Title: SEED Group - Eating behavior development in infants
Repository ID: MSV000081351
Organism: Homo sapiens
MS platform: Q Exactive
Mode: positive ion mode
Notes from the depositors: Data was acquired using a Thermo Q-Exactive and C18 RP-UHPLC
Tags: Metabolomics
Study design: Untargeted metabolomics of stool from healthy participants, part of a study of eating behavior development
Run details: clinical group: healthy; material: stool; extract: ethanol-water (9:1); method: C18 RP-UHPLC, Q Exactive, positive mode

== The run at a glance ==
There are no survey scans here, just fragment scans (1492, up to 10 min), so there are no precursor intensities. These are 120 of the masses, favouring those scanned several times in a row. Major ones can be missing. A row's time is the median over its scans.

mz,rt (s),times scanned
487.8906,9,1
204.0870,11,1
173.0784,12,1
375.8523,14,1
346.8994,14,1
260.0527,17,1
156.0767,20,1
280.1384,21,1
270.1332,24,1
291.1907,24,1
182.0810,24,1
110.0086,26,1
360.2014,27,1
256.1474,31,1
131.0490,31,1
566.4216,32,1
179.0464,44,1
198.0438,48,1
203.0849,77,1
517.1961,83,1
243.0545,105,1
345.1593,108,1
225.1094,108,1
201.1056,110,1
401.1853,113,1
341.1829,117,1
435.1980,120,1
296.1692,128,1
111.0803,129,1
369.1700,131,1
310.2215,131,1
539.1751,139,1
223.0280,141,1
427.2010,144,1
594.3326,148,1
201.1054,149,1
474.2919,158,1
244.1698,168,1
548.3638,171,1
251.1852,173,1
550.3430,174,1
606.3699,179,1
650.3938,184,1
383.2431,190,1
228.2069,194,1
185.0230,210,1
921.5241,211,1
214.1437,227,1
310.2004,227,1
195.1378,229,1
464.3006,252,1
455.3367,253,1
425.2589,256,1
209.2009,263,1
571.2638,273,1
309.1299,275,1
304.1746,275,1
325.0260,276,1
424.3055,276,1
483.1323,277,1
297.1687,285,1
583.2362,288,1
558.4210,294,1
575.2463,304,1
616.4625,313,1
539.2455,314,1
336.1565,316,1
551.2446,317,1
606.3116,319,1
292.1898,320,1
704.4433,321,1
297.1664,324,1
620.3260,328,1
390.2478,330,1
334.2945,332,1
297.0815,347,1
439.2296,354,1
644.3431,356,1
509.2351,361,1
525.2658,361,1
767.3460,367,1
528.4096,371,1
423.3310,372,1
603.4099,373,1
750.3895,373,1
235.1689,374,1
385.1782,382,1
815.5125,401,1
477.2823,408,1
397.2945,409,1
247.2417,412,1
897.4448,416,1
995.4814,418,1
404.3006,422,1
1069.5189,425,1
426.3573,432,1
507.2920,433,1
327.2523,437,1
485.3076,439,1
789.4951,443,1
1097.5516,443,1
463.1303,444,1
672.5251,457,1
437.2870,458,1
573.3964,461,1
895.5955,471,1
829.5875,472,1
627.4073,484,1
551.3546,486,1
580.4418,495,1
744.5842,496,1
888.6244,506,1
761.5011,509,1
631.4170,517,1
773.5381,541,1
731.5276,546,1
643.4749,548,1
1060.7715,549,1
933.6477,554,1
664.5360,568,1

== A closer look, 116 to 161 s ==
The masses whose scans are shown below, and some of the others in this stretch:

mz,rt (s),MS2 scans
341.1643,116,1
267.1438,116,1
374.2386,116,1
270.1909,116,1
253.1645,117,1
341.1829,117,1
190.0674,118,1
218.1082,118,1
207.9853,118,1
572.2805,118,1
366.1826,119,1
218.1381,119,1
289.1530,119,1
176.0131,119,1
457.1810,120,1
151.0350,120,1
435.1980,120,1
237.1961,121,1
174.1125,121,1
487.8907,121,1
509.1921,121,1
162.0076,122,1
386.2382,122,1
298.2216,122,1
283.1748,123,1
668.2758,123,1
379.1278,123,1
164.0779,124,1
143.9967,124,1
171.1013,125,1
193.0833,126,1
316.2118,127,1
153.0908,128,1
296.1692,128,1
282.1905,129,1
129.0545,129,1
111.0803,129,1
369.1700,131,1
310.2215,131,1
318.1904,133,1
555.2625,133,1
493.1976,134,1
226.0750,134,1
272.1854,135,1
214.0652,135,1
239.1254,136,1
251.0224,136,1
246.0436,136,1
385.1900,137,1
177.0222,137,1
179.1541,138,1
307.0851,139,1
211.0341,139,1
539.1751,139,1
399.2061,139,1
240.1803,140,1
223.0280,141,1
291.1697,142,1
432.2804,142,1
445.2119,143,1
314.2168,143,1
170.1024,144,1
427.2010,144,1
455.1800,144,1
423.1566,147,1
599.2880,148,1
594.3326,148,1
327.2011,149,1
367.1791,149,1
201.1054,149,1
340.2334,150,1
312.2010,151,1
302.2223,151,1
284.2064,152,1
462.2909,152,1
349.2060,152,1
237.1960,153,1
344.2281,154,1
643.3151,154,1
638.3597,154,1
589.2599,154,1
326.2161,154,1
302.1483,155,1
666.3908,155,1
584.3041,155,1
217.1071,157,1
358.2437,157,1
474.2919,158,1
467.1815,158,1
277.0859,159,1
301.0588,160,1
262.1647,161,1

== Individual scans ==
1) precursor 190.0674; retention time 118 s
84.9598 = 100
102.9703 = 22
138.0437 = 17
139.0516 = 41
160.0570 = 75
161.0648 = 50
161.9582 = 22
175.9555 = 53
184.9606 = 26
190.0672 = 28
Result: Mass differences fit CH2O to 160.0570.

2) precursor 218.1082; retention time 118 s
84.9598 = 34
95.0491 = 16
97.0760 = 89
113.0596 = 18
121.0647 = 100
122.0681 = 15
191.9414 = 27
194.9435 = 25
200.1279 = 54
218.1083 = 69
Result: Low-mass fragments fit 97.0760 C5H9N2+.

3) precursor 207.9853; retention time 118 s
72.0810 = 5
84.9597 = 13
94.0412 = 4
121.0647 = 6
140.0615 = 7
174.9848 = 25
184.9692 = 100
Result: Reads as inorganic or metal-containing ion.

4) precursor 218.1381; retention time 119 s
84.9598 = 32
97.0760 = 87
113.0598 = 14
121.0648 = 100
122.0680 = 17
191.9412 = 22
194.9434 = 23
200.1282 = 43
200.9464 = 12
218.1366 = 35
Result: The ion is C10H20NO4+. A better scan would help confirm this.

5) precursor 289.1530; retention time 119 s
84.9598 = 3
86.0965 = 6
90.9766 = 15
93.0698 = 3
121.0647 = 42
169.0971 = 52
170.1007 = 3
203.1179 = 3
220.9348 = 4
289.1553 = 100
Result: Low-mass fragments fit 169.0971 C8H13N2O2+, 121.0647 C8H9O+, 93.0698 C7H9+, 86.0965 C5H12N+.

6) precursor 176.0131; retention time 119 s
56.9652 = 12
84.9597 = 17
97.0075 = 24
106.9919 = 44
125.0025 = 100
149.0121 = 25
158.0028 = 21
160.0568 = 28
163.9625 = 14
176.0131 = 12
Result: Reads as calcium adduct ion (CaC6H6N3O+).

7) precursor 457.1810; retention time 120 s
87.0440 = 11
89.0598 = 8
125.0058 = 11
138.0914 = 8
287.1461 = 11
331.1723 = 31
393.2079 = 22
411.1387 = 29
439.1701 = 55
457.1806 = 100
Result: Mass differences fit H2O to 439.1701, C2H6O to 411.1387. Low-mass fragments fit 138.0914 C8H12NO+, 89.0598 C4H9O2+, 87.0440 C4H7O2+.

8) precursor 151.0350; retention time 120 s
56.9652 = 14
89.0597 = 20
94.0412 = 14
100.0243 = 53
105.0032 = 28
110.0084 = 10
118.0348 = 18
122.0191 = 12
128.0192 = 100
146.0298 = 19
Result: Reads as magnesium adduct ion (MgC5H7N2O2+).

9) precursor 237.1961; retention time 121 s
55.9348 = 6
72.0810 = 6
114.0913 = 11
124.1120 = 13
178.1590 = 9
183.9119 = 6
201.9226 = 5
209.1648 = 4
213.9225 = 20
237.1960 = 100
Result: Ion formula probably C14H25N2O+. The call may need more than this one scan.
Fragment ions: 237.1960: C14H25N2O+ precursor; 209.1648: C12H21N2O+ (C2H4 lost); 178.1590: C12H20N+ (C2H5NO lost); 124.1120: C8H14N+; 114.0913: C6H12NO+; 72.0810: C4H10N+

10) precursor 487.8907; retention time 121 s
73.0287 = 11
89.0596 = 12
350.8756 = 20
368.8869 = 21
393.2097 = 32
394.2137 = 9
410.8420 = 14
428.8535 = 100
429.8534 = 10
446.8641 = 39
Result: Reads as inorganic or metal-containing ion. A better scan would help confirm this.

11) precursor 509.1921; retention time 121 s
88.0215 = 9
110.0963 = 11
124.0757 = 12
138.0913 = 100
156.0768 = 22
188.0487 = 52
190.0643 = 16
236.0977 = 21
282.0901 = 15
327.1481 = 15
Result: Low-mass fragments fit 156.0768 C6H10N3O2+, 138.0913 C8H12NO+, 124.0757 C7H10NO+, 110.0963 C7H12N+.

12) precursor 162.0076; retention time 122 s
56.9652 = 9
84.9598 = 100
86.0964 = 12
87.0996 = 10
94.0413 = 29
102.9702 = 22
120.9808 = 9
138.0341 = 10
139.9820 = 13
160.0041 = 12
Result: Reads as metal adduct ion.

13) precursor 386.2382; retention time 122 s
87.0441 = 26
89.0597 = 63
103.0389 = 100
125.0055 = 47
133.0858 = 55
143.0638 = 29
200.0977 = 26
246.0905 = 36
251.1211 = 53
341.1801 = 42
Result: Ion formula probably C16H36NO9+.
Fragment ions: 341.1801: C14H29O9+ (C2H7N lost); 103.0389: C4H7O3+; 89.0597: C4H9O2+; 87.0441: C4H7O2+

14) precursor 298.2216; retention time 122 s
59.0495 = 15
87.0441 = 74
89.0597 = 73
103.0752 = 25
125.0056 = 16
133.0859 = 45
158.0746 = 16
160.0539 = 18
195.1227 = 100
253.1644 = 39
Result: Ion formula probably C13H32NO6+.
Fragment ions: 253.1644: C11H25O6+ (C2H7N lost); 195.1227: C8H19O5+; 103.0752: C5H11O2+; 89.0597: C4H9O2+; 87.0441: C4H7O2+; 59.0495: C3H7O+

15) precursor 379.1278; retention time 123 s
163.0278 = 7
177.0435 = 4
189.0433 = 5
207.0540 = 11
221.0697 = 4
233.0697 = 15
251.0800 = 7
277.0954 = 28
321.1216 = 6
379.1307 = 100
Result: Reads as metal adduct ion.

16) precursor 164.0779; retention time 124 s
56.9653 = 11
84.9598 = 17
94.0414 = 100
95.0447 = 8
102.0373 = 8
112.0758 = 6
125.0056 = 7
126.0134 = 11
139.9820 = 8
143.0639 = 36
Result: Low-mass fragments fit 112.0758 C6H10NO+.

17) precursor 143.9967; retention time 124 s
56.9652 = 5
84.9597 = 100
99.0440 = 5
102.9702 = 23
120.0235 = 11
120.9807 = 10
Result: Reads as inorganic or metal-containing ion.

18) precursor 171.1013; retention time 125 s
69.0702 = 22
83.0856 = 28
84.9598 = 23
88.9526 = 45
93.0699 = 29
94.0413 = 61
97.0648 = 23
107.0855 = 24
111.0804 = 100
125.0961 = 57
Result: Ion C9H15O3+, likely [M+H]+ of C9H14O3; structure open.
Fragment ions: 125.0961: C8H13O+ (CH2O2 lost); 111.0804: C7H11O+ (C2H4O2 lost); 107.0855: C8H11+ (CH2O2 + H2O lost); 97.0648: C6H9O+ (C3H6O2 lost); 94.0413: C6H6O+•; 93.0699: C7H9+ (C2H6O3 lost); 83.0856: C6H11+ (C3H4O3 lost); 69.0702: C5H9+

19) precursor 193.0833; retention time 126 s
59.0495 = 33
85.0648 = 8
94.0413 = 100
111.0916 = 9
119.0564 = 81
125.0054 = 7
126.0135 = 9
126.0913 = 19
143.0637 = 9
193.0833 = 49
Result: Appears at about the same time as scan 18, and together they fit one molecule, C9H14O3, as [M+H]+ there and [M+Na]+ here. The ion is then C9H14NaO3+.
Fragment ions: 193.0833: C9H14NaO3+ precursor; 94.0413: C6H6O+•; 85.0648: C5H9O+; 59.0495: C3H7O+

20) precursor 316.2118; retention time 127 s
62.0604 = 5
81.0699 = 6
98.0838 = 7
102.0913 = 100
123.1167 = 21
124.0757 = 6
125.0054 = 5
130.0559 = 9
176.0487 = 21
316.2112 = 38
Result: Ion C16H30NO5+, likely [M+H]+ of C16H29NO5; structure open.
Possible structures for C16H29NO5 [M+H]+ (probability): COC(=O)CCC(=O)OCCN1C(C)(C)CC(O)CC1(C)C: 0.11; CC1(C)CC(OC(=O)CCCC(=O)O)CC(C)(C)N1CCO (in silico): 0.03; COC(=O)CCC(=O)OC1CC(C)(C)N(CCO)C(C)(C)C1 (in silico): 0.03; other: 0.83
Fragment ions: 316.2112: C16H30NO5+ precursor; 124.0757: C7H10NO+; 123.1167: C9H15+; 102.0913: C5H12NO+; 81.0699: C6H9+; 62.0604: C2H8NO+

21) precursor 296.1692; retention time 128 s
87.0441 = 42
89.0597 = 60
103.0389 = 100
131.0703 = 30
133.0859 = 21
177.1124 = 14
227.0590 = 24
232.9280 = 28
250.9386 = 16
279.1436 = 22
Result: Tentatively 1,4,7,10,13,16-hexaoxacyclooctadecan-2-one, O=C1COCCOCCOCCOCCOCCO1 (C12H22O7, [M+NH4]+).
Possible structures for C12H22O7 [M+NH4]+ (probability): 1,4,7,10,13,16-hexaoxacyclooctadecan-2-one, O=C1COCCOCCOCCOCCOCCO1: 0.62; other: 0.38
Fragment ions: 279.1436: C12H23O7+ (NH3 lost); 177.1124: C8H17O4+; 131.0703: C6H11O3+; 103.0389: C4H7O3+; 89.0597: C4H9O2+; 87.0441: C4H7O2+

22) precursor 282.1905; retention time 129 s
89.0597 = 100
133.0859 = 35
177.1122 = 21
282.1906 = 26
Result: [M+NH4]+ of C12H24O6, probably 18-Crown-6, C1COCCOCCOCCOCCOCCO1.
Possible structures for C12H24O6 [M+NH4]+ (probability): 18-Crown-6, C1COCCOCCOCCOCCOCCO1: 0.79; other: 0.21
Fragment ions: 282.1906: C12H28NO6+ precursor; 177.1122: C8H17O4+; 89.0597: C4H9O2+

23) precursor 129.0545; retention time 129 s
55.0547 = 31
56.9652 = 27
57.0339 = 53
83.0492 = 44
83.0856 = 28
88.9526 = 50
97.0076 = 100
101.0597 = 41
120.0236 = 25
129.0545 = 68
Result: Mass differences fit CO to 101.0597, CH2O2 to 83.0492, C2H2O3 to 55.0547. Low-mass fragments fit 101.0597 C5H9O2+, 83.0492 C5H7O+, 57.0339 C3H5O+, 55.0547 C4H7+.

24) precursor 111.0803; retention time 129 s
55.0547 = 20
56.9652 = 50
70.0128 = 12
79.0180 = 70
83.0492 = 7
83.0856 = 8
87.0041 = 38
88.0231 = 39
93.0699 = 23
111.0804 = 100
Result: Ion C7H11O+, likely [M+H]+ of C7H10O; structure open. Much of the strong signal is not assigned to this ion.

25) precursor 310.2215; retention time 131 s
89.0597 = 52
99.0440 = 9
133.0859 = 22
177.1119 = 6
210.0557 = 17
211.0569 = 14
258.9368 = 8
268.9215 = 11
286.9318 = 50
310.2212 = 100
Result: Ion formula probably C14H32NO6+. A better scan would help confirm this.

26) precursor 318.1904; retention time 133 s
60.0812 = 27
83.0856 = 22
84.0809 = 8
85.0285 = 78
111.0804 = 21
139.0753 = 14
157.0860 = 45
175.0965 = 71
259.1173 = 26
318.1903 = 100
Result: Tentatively the lipid CAR 8:1;O2 (C15H27NO6, [M+H]+).
Fragment ions: 318.1903: C15H28NO6+ precursor; 259.1173: C12H19O6+ (C3H9N lost); 175.0965: C8H15O4+; 157.0860: C8H13O3+; 139.0753: C8H11O2+; 111.0804: C7H11O+; 85.0285: C4H5O2+; 84.0809: C5H10N+; 83.0856: C6H11+; 60.0812: C3H10N+

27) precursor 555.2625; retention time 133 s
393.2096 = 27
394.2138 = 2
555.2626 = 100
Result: Ion C22H44NaO14+, likely [M+Na]+ of C22H44O14; structure open.
Possible structures for C22H44O14 [M+Na]+ (probability): OCCOCCOCCOCCOCCOCCOCCOCCOC1OC(CO)C(O)C(O)C1O (in silico): 0.18; other: 0.82
Fragment ions: 555.2626: C22H44NaO14+ precursor; 393.2096: C16H34NaO9+

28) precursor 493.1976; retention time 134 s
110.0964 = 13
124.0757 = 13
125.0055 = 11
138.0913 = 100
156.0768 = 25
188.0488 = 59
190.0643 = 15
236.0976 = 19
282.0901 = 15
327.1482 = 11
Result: Low-mass fragments fit 156.0768 C6H10N3O2+, 138.0913 C8H12NO+, 124.0757 C7H10NO+, 110.0964 C7H12N+.

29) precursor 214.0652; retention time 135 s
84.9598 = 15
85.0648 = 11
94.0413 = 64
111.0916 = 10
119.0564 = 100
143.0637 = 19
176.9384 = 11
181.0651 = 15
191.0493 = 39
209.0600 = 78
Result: Reads as calcium adduct ion (CaC10H12N3+). A better scan would help confirm this.

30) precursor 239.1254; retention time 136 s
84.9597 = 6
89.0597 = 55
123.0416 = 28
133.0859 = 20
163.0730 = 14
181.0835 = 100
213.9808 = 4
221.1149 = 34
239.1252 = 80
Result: Ion C11H20NaO4+, likely [M+Na]+ of C11H20O4; structure open.
Fragment ions: 239.1252: C11H20NaO4+ precursor; 221.1149: C11H18NaO3+ (H2O lost); 181.0835: C8H14NaO3+ (C3H6O lost); 163.0730: C8H12NaO2+ (C3H8O2 lost); 123.0416: C5H8NaO2+; 89.0597: C4H9O2+

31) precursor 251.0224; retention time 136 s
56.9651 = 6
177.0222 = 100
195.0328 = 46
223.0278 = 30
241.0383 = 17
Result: Reads as calcium adduct ion (CaC10H11O5+).

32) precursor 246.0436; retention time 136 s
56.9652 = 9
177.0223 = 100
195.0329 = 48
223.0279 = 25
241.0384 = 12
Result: Reads as calcium adduct ion (CaC11H12NO3+).

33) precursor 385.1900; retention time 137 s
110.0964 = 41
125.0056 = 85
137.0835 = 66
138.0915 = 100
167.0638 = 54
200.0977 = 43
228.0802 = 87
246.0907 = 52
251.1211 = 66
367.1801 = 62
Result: Formula candidates: C17H29N4O4S+ 0.50. The first would be C17H28N4O4S as [M+H]+. If C17H29N4O4S+: fragment formulas: 367.1801 C17H27N4O3S+, 251.1211 C13H19N2OS+, 246.0907 C9H16N3O3S+, 228.0802 C9H14N3O2S+, 167.0638 C8H11N2S+, 138.0915 C8H12NO+, 125.0056 C6H5OS+, 110.0964 C7H12N+. Mass differences fit H2O to 367.1801.

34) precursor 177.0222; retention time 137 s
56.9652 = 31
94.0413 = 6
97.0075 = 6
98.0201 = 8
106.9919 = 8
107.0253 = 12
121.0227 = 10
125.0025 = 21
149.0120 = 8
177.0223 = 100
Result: Reads as calcium adduct ion (CaC8H9O2+).

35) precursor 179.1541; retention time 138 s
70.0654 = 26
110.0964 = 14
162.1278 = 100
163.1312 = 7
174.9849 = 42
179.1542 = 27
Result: Ion C11H19N2+, likely [M+H]+ of C11H18N2; structure open.
Fragment ions: 179.1542: C11H19N2+ precursor; 162.1278: C11H16N+ (NH3 lost); 110.0964: C7H12N+ (C4H7N lost); 70.0654: C4H8N+

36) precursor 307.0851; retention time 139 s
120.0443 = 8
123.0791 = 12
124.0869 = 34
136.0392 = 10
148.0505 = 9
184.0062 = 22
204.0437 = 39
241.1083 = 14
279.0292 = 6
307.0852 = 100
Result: [M+H]+ of C13H14N4O3S, probably Cc1cc(C)nc(NS(=O)(=O)c2ccc(NC=O)cc2)n1. Likely class: Benzene and substituted derivatives.
Possible structures for C13H14N4O3S [M+H]+ (probability): Cc1cc(C)nc(NS(=O)(=O)c2ccc(NC=O)cc2)n1: 0.72; other: 0.28
Fragment ions: 307.0852: C13H15N4O3S+ precursor; 241.1083: C13H13N4O+ (H2O2S lost); 204.0437: C6H10N3O3S+; 184.0062: C7H6NO3S+ (piece *S(=O)(=O)c1ccc(NC=O)cc1); 148.0505: C7H6N3O+; 136.0392: C7H6NO2+; 124.0869: C6H10N3+ (piece *Nc1nc(C)cc(C)n1); 123.0791: C6H9N3+•; 120.0443: C7H6NO+ (piece *c1ccc(NC=O)cc1)

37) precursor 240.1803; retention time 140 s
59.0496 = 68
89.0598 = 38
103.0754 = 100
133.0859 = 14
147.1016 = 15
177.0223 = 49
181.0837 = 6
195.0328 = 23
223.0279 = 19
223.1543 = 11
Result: Ion formula probably C10H26NO5+. The call may need more than this one scan.
Possible structures for C10H22O5 [M+NH4]+ (probability): Tetraglyme, COCCOCCOCCOCCOC: 0.53; other: 0.47
Fragment ions: 223.1543: C10H23O5+ (NH3 lost); 147.1016: C7H15O3+; 103.0754: C5H11O2+; 89.0598: C4H9O2+; 59.0496: C3H7O+

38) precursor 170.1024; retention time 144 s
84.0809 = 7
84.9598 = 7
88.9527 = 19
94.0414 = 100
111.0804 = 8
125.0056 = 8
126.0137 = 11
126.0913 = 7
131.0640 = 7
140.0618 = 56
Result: Unknown.

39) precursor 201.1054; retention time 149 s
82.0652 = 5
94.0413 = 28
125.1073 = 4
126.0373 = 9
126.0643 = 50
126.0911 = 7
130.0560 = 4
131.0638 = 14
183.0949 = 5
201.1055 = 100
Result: Low-mass fragments fit 126.0911 C7H12NO+, 125.1073 C7H13N2+, 82.0652 C5H8N+.

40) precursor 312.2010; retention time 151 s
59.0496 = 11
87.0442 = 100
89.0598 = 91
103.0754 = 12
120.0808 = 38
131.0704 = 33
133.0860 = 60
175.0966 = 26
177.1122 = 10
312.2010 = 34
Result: The ion is C13H30NO7+.
Fragment ions: 312.2010: C13H30NO7+ precursor; 177.1122: C8H17O4+; 131.0704: C6H11O3+; 103.0754: C5H11O2+; 89.0598: C4H9O2+; 87.0442: C4H7O2+; 59.0496: C3H7O+

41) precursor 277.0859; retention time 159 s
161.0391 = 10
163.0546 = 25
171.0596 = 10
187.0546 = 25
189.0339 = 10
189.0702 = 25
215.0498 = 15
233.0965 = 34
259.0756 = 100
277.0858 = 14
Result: Precursor ion composition C18H13O3+; no structure assigned.
Fragment ions: 277.0858: C18H13O3+ precursor; 259.0756: C18H11O2+ (H2O lost); 233.0965: C17H13O+ (CO2 lost); 189.0702: C15H9+ (C3H4O3 lost); 163.0546: C13H7+

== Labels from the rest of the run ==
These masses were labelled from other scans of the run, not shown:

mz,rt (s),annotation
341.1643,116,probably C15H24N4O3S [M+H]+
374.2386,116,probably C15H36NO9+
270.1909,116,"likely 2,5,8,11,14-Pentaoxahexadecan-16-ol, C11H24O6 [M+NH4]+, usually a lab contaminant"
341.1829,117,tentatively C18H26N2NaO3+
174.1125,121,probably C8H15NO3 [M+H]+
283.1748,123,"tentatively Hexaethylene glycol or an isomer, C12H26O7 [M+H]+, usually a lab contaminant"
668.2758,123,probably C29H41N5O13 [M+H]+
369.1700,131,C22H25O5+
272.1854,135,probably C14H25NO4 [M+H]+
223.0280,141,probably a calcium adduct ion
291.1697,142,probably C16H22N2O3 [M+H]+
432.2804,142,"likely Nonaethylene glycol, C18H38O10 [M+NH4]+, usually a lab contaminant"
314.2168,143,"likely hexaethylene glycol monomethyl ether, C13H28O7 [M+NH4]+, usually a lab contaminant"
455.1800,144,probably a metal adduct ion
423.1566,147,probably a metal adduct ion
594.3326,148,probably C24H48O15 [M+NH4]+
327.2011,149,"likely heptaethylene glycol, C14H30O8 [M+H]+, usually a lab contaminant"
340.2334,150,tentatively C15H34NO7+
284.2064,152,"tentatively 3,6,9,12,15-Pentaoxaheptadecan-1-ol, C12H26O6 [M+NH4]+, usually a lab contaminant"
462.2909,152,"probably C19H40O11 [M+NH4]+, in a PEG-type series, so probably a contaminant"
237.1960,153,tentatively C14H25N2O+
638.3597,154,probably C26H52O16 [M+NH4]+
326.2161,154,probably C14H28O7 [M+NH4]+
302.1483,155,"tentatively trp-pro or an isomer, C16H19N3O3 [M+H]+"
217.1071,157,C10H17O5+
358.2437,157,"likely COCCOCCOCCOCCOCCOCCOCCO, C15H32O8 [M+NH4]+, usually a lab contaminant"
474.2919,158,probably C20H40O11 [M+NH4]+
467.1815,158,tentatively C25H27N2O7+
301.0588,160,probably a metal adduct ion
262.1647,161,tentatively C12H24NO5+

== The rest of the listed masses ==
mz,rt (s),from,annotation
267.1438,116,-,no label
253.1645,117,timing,"probably [M+H]+ of the molecule that gives 270.1909 (likely 2,5,8,11,14-Pentaoxahexadecan-16-ol), usually a lab contaminant"
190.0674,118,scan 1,no label
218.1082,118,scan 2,no label
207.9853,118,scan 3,probably an inorganic or metal-containing ion
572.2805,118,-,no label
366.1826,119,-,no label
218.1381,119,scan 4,probably C10H20NO4+
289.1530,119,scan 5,no label
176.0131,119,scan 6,probably a calcium adduct ion
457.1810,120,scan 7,no label
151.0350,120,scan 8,probably a magnesium adduct ion
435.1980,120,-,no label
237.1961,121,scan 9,tentatively C14H25N2O+
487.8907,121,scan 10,probably an inorganic or metal-containing ion
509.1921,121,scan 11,no label
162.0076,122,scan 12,probably a metal adduct ion
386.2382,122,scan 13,tentatively C16H36NO9+
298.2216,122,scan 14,tentatively C13H32NO6+
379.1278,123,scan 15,probably a metal adduct ion
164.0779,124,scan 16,no label
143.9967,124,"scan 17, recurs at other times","probably an inorganic or metal-containing ion (perhaps background, or a peak's tail)"
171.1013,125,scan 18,probably C9H14O3 [M+H]+
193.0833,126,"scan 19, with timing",probably [M+Na]+ of the molecule that gives 171.1013 (C9H14O3)
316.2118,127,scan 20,probably C16H29NO5 [M+H]+
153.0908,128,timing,probably [M+H-H2O]+ of the molecule that gives 171.1013 (C9H14O3)
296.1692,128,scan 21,"tentatively 1,4,7,10,13,16-hexaoxacyclooctadecan-2-one, C12H22O7 [M+NH4]+, usually a lab contaminant"
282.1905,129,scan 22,"likely 18-Crown-6, C12H24O6 [M+NH4]+, usually a lab contaminant"
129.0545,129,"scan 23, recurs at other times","no label (perhaps background, or a peak's tail)"
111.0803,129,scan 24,probably C7H10O [M+H]+ (the spectrum may be mixed)
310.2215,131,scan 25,tentatively C14H32NO6+
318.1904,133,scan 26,"tentatively CAR 8:1;O2, C15H27NO6 [M+H]+"
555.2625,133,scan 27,"probably C22H44O14 [M+Na]+, in a PEG-type series, so probably a contaminant"
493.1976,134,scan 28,no label
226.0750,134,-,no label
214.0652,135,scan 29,probably a calcium adduct ion
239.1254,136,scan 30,probably C11H20O4 [M+Na]+
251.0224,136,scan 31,probably a calcium adduct ion
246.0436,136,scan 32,probably a calcium adduct ion
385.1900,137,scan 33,no label
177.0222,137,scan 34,probably a calcium adduct ion
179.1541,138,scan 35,probably C11H18N2 [M+H]+
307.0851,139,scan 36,"likely Cc1cc(C)nc(NS(=O)(=O)c2ccc(NC=O)cc2)n1, C13H14N4O3S [M+H]+"
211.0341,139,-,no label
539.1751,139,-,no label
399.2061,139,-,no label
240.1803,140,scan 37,tentatively C10H26NO5+
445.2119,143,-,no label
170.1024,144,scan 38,no label
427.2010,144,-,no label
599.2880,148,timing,probably [M+Na]+ of the molecule that gives 594.3326 (C24H48O15)
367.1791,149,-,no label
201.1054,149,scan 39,no label
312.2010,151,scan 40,C13H30NO7+
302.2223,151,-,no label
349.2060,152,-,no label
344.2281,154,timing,"probably [M+NH4]+ of the molecule that gives 327.2011 (likely heptaethylene glycol), usually a lab contaminant"
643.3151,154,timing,probably [M+Na]+ of the molecule that gives 638.3597 (C26H52O16)
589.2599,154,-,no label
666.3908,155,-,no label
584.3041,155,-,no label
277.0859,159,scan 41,C18H13O3+

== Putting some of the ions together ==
- At 116 s, 2 masses probably come from one molecule, likely 2,5,8,11,14-Pentaoxahexadecan-16-ol (C11H24O6), usually a lab contaminant: 270.1909 [M+NH4]+ and 253.1645 [M+H]+.
- At 125 s, 3 masses probably come from one molecule, C9H14O3: 171.1013 [M+H]+, 193.0833 [M+Na]+ and 153.0908 [M+H-H2O]+.
- At 148 s, 2 masses probably come from one molecule, C24H48O15: 594.3326 [M+NH4]+ and 599.2880 [M+Na]+.
- At 149 s, 2 masses probably come from one molecule, likely heptaethylene glycol (C14H30O8), usually a lab contaminant: 327.2011 [M+H]+ and 344.2281 [M+NH4]+.
- At 154 s, 2 masses probably come from one molecule, C26H52O16: 638.3597 [M+NH4]+ and 643.3151 [M+Na]+.